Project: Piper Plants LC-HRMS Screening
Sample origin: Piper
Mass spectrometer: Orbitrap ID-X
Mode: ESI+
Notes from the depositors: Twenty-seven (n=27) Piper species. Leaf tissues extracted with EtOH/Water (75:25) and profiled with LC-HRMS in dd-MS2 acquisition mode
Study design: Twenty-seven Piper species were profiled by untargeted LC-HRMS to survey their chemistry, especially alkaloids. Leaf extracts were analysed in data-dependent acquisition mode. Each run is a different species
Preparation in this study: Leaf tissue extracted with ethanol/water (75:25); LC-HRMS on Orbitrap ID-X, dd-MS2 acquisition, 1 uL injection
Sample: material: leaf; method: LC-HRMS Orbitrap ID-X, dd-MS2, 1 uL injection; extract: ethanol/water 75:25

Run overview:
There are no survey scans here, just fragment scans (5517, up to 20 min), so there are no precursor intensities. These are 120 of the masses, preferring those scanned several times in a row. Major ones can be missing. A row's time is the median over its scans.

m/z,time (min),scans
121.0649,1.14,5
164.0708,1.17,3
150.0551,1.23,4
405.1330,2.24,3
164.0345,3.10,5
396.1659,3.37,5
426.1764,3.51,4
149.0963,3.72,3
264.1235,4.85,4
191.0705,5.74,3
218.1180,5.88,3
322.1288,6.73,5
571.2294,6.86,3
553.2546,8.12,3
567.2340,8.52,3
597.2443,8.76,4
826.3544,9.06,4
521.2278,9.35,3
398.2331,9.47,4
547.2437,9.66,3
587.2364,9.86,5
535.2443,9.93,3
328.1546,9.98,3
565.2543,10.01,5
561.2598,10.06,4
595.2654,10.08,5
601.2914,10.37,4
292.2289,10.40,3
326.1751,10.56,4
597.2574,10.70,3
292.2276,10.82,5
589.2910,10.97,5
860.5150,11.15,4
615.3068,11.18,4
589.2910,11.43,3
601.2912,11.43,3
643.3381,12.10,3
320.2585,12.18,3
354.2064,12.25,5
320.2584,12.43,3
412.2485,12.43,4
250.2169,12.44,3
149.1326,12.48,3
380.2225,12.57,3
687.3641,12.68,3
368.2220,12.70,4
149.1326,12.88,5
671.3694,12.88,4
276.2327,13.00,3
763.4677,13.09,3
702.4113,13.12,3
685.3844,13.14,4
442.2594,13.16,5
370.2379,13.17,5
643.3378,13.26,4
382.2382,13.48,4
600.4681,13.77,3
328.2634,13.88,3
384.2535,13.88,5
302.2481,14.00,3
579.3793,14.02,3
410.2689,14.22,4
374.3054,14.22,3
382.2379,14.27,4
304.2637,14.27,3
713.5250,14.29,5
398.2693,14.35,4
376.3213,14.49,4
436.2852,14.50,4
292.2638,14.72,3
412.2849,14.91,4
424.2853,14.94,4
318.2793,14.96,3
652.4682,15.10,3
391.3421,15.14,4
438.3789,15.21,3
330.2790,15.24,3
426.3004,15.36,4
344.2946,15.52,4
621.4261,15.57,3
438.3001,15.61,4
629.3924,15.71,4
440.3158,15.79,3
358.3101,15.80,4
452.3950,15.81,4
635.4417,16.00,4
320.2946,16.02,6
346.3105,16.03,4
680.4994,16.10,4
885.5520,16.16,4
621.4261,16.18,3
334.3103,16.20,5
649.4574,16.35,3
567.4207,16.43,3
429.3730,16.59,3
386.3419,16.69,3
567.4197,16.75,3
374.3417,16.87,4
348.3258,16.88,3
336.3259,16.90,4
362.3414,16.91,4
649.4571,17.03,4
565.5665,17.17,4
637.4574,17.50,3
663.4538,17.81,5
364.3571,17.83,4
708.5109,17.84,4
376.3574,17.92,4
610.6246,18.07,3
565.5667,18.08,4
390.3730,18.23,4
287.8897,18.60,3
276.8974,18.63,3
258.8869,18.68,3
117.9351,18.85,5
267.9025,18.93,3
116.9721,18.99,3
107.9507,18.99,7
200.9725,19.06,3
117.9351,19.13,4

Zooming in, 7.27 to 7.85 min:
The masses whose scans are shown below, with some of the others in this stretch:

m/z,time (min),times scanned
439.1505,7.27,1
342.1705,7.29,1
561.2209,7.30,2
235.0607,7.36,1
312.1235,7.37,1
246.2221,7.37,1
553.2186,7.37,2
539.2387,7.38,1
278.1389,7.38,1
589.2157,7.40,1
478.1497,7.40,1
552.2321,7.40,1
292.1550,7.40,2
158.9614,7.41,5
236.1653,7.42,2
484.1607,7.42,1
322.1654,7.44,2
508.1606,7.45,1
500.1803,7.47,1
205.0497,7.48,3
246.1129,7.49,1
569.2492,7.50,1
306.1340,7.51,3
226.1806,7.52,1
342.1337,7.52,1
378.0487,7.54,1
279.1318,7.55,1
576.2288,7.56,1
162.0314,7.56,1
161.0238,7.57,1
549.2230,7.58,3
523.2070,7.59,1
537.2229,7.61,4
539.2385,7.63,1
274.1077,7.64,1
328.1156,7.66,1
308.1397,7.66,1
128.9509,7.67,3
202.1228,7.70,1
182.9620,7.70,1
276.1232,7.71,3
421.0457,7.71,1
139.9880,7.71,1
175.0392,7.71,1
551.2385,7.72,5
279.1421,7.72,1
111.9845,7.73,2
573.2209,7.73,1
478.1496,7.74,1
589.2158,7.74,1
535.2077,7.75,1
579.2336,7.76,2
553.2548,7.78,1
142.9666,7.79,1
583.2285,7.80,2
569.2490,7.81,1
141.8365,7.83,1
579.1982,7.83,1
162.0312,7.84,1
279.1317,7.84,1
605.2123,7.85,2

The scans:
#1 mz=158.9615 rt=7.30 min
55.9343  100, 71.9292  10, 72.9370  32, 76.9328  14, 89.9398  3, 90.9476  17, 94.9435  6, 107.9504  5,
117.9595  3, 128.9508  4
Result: Reads as salt cluster ion.

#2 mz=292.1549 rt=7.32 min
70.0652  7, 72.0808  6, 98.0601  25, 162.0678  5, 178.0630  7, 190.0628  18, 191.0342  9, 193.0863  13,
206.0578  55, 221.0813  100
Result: [M+H]+ of C16H21NO4; a weak lead is 1-pyrrolidin-1-yl-3-(3,4,5-trimethoxyphenyl)prop-2-en-1-one, COc1cc(C=CC(=O)N2CCCC2)cc(OC)c1OC or something close to it.
Peak assignments:
70.0652 = C4H8N+
72.0808 = C4H10N+
98.0601 = C5H8NO+
190.0628 = C11H10O3+•
191.0342 = C10H7O4+
193.0863 = C11H13O3+
206.0578 = C11H10O4+•
221.0813 = C12H13O4+
Ranked candidates for C16H21NO4 [M+H]+:
44% 1-pyrrolidin-1-yl-3-(3,4,5-trimethoxyphenyl)prop-2-en-1-one, COc1cc(C=CC(=O)N2CCCC2)cc(OC)c1OC
56% not listed

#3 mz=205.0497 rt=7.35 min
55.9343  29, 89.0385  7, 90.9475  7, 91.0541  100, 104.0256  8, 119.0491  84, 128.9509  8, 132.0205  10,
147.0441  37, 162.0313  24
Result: Ion formula C11H9O4+; adduct and structure open. May be an in-source fragment.
Peak assignments:
89.0385 = C7H5+
91.0541 = C7H7+
119.0491 = C8H7O+
147.0441 = C9H7O2+
162.0313 = C9H6O3+•

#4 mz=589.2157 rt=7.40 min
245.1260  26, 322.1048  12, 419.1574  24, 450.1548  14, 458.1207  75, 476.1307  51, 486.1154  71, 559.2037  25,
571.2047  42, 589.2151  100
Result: Formula candidates: C27H33N4O11+ 0.08. Precursor loses H2O to 571.2047, CH2O to 559.2037.

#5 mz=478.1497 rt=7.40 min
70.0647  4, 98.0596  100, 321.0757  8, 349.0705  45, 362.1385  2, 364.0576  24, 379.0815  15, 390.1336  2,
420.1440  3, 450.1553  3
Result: Formula candidates: C26H24NO8+ 0.81. Under C26H24NO8+: assigned product ions: 379.0815 C21H15O7+, 349.0705 C20H13O6+, 321.0757 C19H13O5+, 98.0596 C5H8NO+.

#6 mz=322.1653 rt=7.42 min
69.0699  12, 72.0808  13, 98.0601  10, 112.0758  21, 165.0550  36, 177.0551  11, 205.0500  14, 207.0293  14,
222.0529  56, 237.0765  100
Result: Ion formula C17H24NO5+; adduct and structure open. Class: Cinnamic acids and derivatives.
Peak assignments:
69.0699 = C5H9+
72.0808 = C4H10N+
98.0601 = C5H8NO+
112.0758 = C6H10NO+
165.0550 = C9H9O3+
177.0551 = C10H9O3+
205.0500 = C11H9O4+
207.0293 = C10H7O5+
222.0529 = C11H10O5+•
237.0765 = C12H13O5+

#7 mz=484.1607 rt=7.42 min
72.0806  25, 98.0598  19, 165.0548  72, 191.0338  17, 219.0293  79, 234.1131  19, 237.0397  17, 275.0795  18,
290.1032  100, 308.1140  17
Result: Ion formula probably C25H26NO9+.
Peak assignments:
72.0806 = C4H10N+
98.0598 = C5H8NO+
165.0548 = C9H9O3+
191.0338 = C10H7O4+
219.0293 = C11H7O5+
234.1131 = C13H16NO3+
237.0397 = C11H9O6+
275.0795 = C14H13NO5+•
290.1032 = C15H16NO5+

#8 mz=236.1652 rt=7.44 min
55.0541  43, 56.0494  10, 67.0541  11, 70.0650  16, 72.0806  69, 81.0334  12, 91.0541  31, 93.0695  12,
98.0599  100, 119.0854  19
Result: Ion formula C14H22NO2+; adduct and structure open.
Peak assignments:
55.0541 = C4H7+
56.0494 = C3H6N+
67.0541 = C5H7+
70.0650 = C4H8N+
72.0806 = C4H10N+
81.0334 = C5H5O+
91.0541 = C7H7+
93.0695 = C7H9+
98.0599 = C5H8NO+
119.0854 = C9H11+

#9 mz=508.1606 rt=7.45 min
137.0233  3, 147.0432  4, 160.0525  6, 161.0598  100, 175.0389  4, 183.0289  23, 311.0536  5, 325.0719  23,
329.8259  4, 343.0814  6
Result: Formula candidates: C27H26NO9+ 0.82. Under C27H26NO9+: assigned product ions: 343.0814 C18H15O7+, 311.0536 C17H11O6+, 183.0289 C8H7O5+, 161.0598 C10H9O2+.

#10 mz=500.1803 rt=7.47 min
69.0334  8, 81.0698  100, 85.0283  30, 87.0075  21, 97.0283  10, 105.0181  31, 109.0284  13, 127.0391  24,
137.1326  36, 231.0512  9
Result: Ion C19H34NO12S+, likely [M+NH4]+ of C19H30O12S; structure open.
Peak assignments:
69.0334 = C4H5O+
81.0698 = C6H9+
85.0283 = C4H5O2+
87.0075 = C3H3O3+
97.0283 = C5H5O2+
105.0181 = C3H5O4+
109.0284 = C6H5O2+
127.0391 = C6H7O3+
137.1326 = C10H17+

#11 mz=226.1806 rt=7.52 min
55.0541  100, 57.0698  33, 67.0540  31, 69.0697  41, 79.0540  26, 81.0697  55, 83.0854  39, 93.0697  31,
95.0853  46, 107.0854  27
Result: Ion formula C13H24NO2+; adduct and structure open.
Peak assignments:
55.0541 = C4H7+
57.0698 = C4H9+
67.0540 = C5H7+
69.0697 = C5H9+
79.0540 = C6H7+
81.0697 = C6H9+
83.0854 = C6H11+
93.0697 = C7H9+
95.0853 = C7H11+
107.0854 = C8H11+

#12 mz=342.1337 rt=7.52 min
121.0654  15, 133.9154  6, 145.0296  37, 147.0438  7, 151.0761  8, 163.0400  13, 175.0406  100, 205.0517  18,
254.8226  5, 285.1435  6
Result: Ion C19H20NO5+, likely [M+H]+ of C19H19NO5; structure open. This scan alone may not settle the call.
Peak assignments:
121.0654 = C8H9O+
147.0438 = C9H7O2+
151.0761 = C9H11O2+
Ranked candidates for C19H19NO5 [M+H]+:
12% COc1cc(CCNC(=O)C=Cc2ccc3c(c2)OCO3)ccc1O (in silico)
5% COc1ccc(CCNC(=O)C=Cc2ccc3c(c2)OCO3)cc1O (in silico)
83% not listed

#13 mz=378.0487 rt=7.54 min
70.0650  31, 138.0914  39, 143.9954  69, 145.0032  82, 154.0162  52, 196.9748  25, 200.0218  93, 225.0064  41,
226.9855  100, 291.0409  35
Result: Formula candidates: C16H13ClN3O6+ 0.38. By mass alone: 138.0914 C8H12NO+, 70.0650 C4H8N+. Often a marker: 70.0650 (proline immonium); isomers are possible.

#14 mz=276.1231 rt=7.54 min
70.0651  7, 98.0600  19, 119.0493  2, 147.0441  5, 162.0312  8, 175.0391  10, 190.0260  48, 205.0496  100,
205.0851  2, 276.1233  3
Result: Ion formula C15H18NO4+; adduct and structure open.
Peak assignments:
70.0651 = C4H8N+
98.0600 = C5H8NO+
147.0441 = C9H7O2+
175.0391 = C10H7O3+
190.0260 = C10H6O4+•
205.0496 = C11H9O4+
276.1233 = precursor

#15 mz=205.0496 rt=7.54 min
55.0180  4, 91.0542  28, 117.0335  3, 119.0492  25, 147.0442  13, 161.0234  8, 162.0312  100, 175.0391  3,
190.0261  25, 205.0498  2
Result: Ion formula C11H9O4+; adduct and structure open. May be an in-source fragment.
Peak assignments:
55.0180 = C3H3O+
91.0542 = C7H7+
119.0492 = C8H7O+
147.0442 = C9H7O2+
161.0234 = C9H5O3+
162.0312 = C9H6O3+•
190.0261 = C10H6O4+•
205.0498 = precursor

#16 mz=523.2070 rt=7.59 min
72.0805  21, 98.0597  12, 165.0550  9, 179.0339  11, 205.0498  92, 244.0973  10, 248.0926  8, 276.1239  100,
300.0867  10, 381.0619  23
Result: By mass alone: 98.0597 C5H8NO+, 72.0805 C4H10N+.

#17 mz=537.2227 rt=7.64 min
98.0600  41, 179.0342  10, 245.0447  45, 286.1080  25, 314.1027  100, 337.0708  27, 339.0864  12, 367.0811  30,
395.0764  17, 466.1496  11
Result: Ion C29H33N2O8+, likely [M+H]+ of C29H32N2O8; structure open. This scan alone may not settle the call.
Peak assignments:
98.0600 = C5H8NO+
179.0342 = C9H7O4+
245.0447 = C13H9O5+
286.1080 = C16H16NO4+
314.1027 = C17H16NO5+
337.0708 = C19H13O6+
339.0864 = C19H15O6+
367.0811 = C20H15O7+
395.0764 = C21H15O8+
466.1496 = C25H24NO8+

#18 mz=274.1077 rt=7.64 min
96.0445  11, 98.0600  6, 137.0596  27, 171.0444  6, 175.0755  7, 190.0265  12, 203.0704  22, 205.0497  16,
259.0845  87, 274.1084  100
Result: The ion is best explained as C15H16NO4+.
Peak assignments:
96.0445 = C5H6NO+
98.0600 = C5H8NO+
137.0596 = C8H9O2+
171.0444 = C11H7O2+
175.0755 = C11H11O2+
190.0265 = C10H6O4+•
203.0704 = C12H11O3+
205.0497 = C11H9O4+
259.0845 = C14H13NO4+•
274.1084 = precursor

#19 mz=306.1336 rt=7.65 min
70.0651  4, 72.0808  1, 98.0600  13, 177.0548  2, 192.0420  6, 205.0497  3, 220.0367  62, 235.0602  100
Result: Ion formula C16H20NO5+; adduct and structure open.
Peak assignments:
70.0651 = C4H8N+
98.0600 = C5H8NO+
220.0367 = C11H8O5+•
235.0602 = C12H11O5+

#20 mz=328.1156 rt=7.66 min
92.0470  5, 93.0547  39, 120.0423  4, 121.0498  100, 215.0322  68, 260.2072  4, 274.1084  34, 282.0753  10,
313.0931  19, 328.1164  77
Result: Ion C16H19NNaO5+, likely [M+Na]+ of C16H19NO5; structure open.
Peak assignments:
92.0470 = C4H7NNa+
93.0547 = C3H9O3+
121.0498 = C4H9O4+
215.0322 = C10H8NaO4+
313.0931 = C15H16NNaO5+•
328.1164 = precursor

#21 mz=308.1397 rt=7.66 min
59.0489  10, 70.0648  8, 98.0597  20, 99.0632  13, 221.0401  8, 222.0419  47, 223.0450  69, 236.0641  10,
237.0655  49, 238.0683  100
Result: By mass alone: 98.0597 C5H8NO+, 70.0648 C4H8N+, 59.0489 C3H7O+.

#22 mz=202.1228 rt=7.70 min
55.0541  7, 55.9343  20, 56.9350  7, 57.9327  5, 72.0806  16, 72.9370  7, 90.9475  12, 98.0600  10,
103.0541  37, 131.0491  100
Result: Ion C13H16NO+, likely [M+H]+ of C13H15NO; structure open.
Peak assignments:
55.0541 = C4H7+
72.0806 = C4H10N+
98.0600 = C5H8NO+
103.0541 = C8H7+
131.0491 = C9H7O+

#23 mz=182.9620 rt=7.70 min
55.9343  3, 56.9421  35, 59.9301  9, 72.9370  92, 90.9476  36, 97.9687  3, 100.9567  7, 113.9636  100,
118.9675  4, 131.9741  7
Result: Reads as inorganic or metal-containing ion.

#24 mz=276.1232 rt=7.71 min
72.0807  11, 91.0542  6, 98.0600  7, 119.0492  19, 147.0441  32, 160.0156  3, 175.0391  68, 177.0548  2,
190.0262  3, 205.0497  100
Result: Ion formula C15H18NO4+; adduct and structure open.
Peak assignments:
72.0807 = C4H10N+
91.0542 = C7H7+
98.0600 = C5H8NO+
119.0492 = C8H7O+
147.0441 = C9H7O2+
175.0391 = C10H7O3+
205.0497 = C11H9O4+

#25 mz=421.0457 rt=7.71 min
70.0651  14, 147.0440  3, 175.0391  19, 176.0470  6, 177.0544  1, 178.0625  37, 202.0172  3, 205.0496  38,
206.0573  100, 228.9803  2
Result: Formula candidates: C16H13N4O8S+ 0.12. By mass alone: 70.0651 C4H8N+.

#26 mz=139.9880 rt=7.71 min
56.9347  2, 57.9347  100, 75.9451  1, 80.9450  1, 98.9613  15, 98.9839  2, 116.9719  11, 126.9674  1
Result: Reads as inorganic or metal-containing ion.

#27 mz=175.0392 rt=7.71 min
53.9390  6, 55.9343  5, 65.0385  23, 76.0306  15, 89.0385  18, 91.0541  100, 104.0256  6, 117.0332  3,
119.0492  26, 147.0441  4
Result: Ion formula C10H7O3+; adduct and structure open. May be an in-source fragment.
Peak assignments:
76.0306 = C6H4+•
89.0385 = C7H5+
91.0541 = C7H7+
119.0492 = C8H7O+

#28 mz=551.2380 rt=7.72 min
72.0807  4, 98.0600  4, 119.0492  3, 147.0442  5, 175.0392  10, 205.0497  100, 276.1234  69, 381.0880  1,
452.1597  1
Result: Ion formula probably C30H35N2O8+. Another ion of the same compound would help confirm this.
Peak assignments:
72.0807 = C4H10N+
147.0442 = C9H7O2+
175.0392 = C10H7O3+
205.0497 = C11H9O4+
276.1234 = C15H18NO4+

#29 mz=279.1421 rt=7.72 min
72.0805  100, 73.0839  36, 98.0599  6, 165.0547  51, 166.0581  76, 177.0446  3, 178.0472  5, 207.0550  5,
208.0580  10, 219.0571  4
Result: By mass alone: 98.0599 C5H8NO+, 72.0805 C4H10N+.

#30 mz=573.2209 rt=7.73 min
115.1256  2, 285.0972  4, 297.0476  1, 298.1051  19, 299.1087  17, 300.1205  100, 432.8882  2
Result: Ion C30H34N2NaO8+, likely [2M+Na]+ of C15H17NO4; structure open. Another ion of the same compound would help confirm this.
Peak assignments:
298.1051 = C15H17NNaO4+
299.1087 = C12H20NaO7+
300.1205 = C15H19NNaO4+

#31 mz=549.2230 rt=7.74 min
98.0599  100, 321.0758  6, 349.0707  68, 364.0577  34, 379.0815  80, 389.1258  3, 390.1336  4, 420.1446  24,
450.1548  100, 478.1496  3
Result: Formula candidates: C30H33N2O8+ 0.20. By mass alone: 98.0599 C5H8NO+.

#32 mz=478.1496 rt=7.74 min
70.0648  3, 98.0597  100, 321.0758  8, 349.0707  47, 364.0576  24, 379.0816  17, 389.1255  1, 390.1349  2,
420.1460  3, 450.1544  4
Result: Formula candidates: C26H24NO8+ 0.76. Under C26H24NO8+: assigned ions: 450.1544 C25H24NO7+, 379.0816 C21H15O7+, 349.0707 C20H13O6+, 321.0758 C19H13O5+, 98.0597 C5H8NO+.

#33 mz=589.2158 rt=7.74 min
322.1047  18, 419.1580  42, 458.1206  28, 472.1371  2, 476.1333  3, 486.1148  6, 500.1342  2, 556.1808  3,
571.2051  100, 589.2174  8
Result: Formula candidates: C30H34N2NaO9+ 0.83. The first would be C30H34N2O9 as [M+Na]+. Under C30H34N2NaO9+: peaks explained: 571.2051 C30H32N2NaO8+, 486.1148 C25H21NNaO8+, 458.1206 C24H21NNaO7+, 419.1580 C22H24N2NaO5+, 322.1047 C17H17NNaO4+. Precursor loses H2O to 571.2051.

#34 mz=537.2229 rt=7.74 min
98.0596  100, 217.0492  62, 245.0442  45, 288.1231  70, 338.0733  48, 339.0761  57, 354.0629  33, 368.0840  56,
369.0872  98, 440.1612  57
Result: Ion C29H33N2O8+, likely [M+H]+ of C29H32N2O8; structure open. This scan alone may not settle the call.
Peak assignments:
98.0596 = C5H8NO+
217.0492 = C12H9O4+
245.0442 = C13H9O5+
288.1231 = C16H18NO4+
338.0733 = C14H14N2O8+•
440.1612 = C28H24O5+•

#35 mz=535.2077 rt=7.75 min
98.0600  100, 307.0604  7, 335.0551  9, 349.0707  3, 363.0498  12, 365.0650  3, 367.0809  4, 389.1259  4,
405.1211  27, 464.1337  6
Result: Ion formula probably C29H31N2O8+.
Peak assignments:
98.0600 = C5H8NO+
307.0604 = C18H11O5+
335.0551 = C19H11O6+
363.0498 = C20H11O7+
405.1211 = C23H19NO6+•
464.1337 = C25H22NO8+

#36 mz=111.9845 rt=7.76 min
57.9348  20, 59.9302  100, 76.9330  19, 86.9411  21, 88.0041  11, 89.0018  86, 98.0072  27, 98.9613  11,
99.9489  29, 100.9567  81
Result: Reads as inorganic or metal-containing ion.

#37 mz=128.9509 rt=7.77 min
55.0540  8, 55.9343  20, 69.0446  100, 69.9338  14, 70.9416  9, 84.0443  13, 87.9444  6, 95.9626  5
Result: Ion formula probably C2H3Cl2O2+. This spectrum alone may not be enough to confirm it. Much of the strong signal is not assigned to this ion.

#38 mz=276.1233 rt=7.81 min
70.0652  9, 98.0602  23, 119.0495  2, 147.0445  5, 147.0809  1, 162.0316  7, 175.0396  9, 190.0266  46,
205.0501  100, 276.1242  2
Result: Ion formula C15H18NO4+; adduct and structure open.
Peak assignments:
70.0652 = C4H8N+
98.0602 = C5H8NO+
147.0445 = C9H7O2+
175.0396 = C10H7O3+
190.0266 = C10H6O4+•
205.0501 = C11H9O4+
276.1242 = precursor

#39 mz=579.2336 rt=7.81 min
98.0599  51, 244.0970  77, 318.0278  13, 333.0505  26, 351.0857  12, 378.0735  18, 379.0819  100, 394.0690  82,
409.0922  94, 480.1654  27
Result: Formula candidates: C31H35N2O9+ 0.16. By mass alone: 98.0599 C5H8NO+.

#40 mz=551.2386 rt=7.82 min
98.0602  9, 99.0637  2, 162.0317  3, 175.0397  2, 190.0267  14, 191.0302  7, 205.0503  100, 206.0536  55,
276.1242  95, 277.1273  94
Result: Ion C30H35N2O8+, likely [2M+H]+ of C15H17NO4; structure open. Another ion of the same compound would help confirm this.
Peak assignments:
98.0602 = C5H8NO+
190.0267 = C10H6O4+•
205.0503 = C11H9O4+
277.1273 = C12H21O7+

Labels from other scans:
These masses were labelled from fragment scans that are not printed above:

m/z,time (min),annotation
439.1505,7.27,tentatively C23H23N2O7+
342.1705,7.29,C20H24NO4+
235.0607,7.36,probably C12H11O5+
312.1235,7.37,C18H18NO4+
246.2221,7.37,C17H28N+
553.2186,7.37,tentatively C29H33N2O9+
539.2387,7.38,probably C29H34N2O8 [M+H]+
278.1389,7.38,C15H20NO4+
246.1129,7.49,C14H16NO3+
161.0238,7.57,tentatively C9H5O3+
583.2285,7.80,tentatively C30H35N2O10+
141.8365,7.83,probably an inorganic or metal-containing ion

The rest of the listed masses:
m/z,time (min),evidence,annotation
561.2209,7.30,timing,probably [M+Na]+ of the molecule that gives 539.2387 (C29H34N2O8)
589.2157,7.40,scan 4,no label
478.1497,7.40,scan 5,no label
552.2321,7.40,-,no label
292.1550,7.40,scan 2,"tentatively 1-pyrrolidin-1-yl-3-(3,4,5-trimethoxyphenyl)prop-2-en-1-one or an isomer, C16H21NO4 [M+H]+"
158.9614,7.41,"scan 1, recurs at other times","probably a salt cluster ion (perhaps background, or a peak's tail)"
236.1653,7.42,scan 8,C14H22NO2+
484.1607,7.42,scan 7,tentatively C25H26NO9+
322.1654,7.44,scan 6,C17H24NO5+
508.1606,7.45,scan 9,no label
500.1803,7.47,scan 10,probably C19H30O12S [M+NH4]+
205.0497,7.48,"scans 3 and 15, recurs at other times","C11H9O4+ (perhaps background, or a peak's tail)"
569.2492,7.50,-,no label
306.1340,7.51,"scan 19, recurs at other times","C16H20NO5+ (perhaps background, or a peak's tail)"
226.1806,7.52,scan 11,C13H24NO2+
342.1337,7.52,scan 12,probably C19H19NO5 [M+H]+
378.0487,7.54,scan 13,no label
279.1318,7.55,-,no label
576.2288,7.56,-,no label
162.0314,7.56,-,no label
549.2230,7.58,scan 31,no label
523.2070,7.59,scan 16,no label
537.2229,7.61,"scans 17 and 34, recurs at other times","probably C29H32N2O8 [M+H]+ (perhaps background, or a peak's tail)"
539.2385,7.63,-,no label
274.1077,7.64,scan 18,C15H16NO4+
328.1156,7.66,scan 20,probably C16H19NO5 [M+Na]+
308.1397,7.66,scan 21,no label
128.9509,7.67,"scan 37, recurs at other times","tentatively C2H3Cl2O2+ (the spectrum may be mixed) (perhaps background, or a peak's tail)"
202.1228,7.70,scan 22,probably C13H15NO [M+H]+
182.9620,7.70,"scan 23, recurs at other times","probably an inorganic or metal-containing ion (perhaps background, or a peak's tail)"
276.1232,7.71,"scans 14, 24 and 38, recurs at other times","C15H18NO4+ (perhaps background, or a peak's tail)"
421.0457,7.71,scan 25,no label
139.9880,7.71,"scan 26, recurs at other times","probably an inorganic or metal-containing ion (perhaps background, or a peak's tail)"
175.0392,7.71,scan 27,C10H7O3+
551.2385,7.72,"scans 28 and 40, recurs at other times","probably C15H17NO4 [2M+H]+ (perhaps background, or a peak's tail)"
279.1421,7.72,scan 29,no label
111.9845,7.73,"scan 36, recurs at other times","probably an inorganic or metal-containing ion (perhaps background, or a peak's tail)"
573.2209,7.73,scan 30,probably C15H17NO4 [2M+Na]+
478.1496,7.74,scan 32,no label
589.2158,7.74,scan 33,no label
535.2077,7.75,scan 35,tentatively C29H31N2O8+
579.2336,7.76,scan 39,no label
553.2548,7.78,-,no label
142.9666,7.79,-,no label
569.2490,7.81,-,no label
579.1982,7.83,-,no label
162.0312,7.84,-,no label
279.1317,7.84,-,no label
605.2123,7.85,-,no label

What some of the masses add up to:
- At 7.38 min, 2 masses probably come from one molecule, C29H34N2O8: 539.2387 [M+H]+ and 561.2209 [M+Na]+.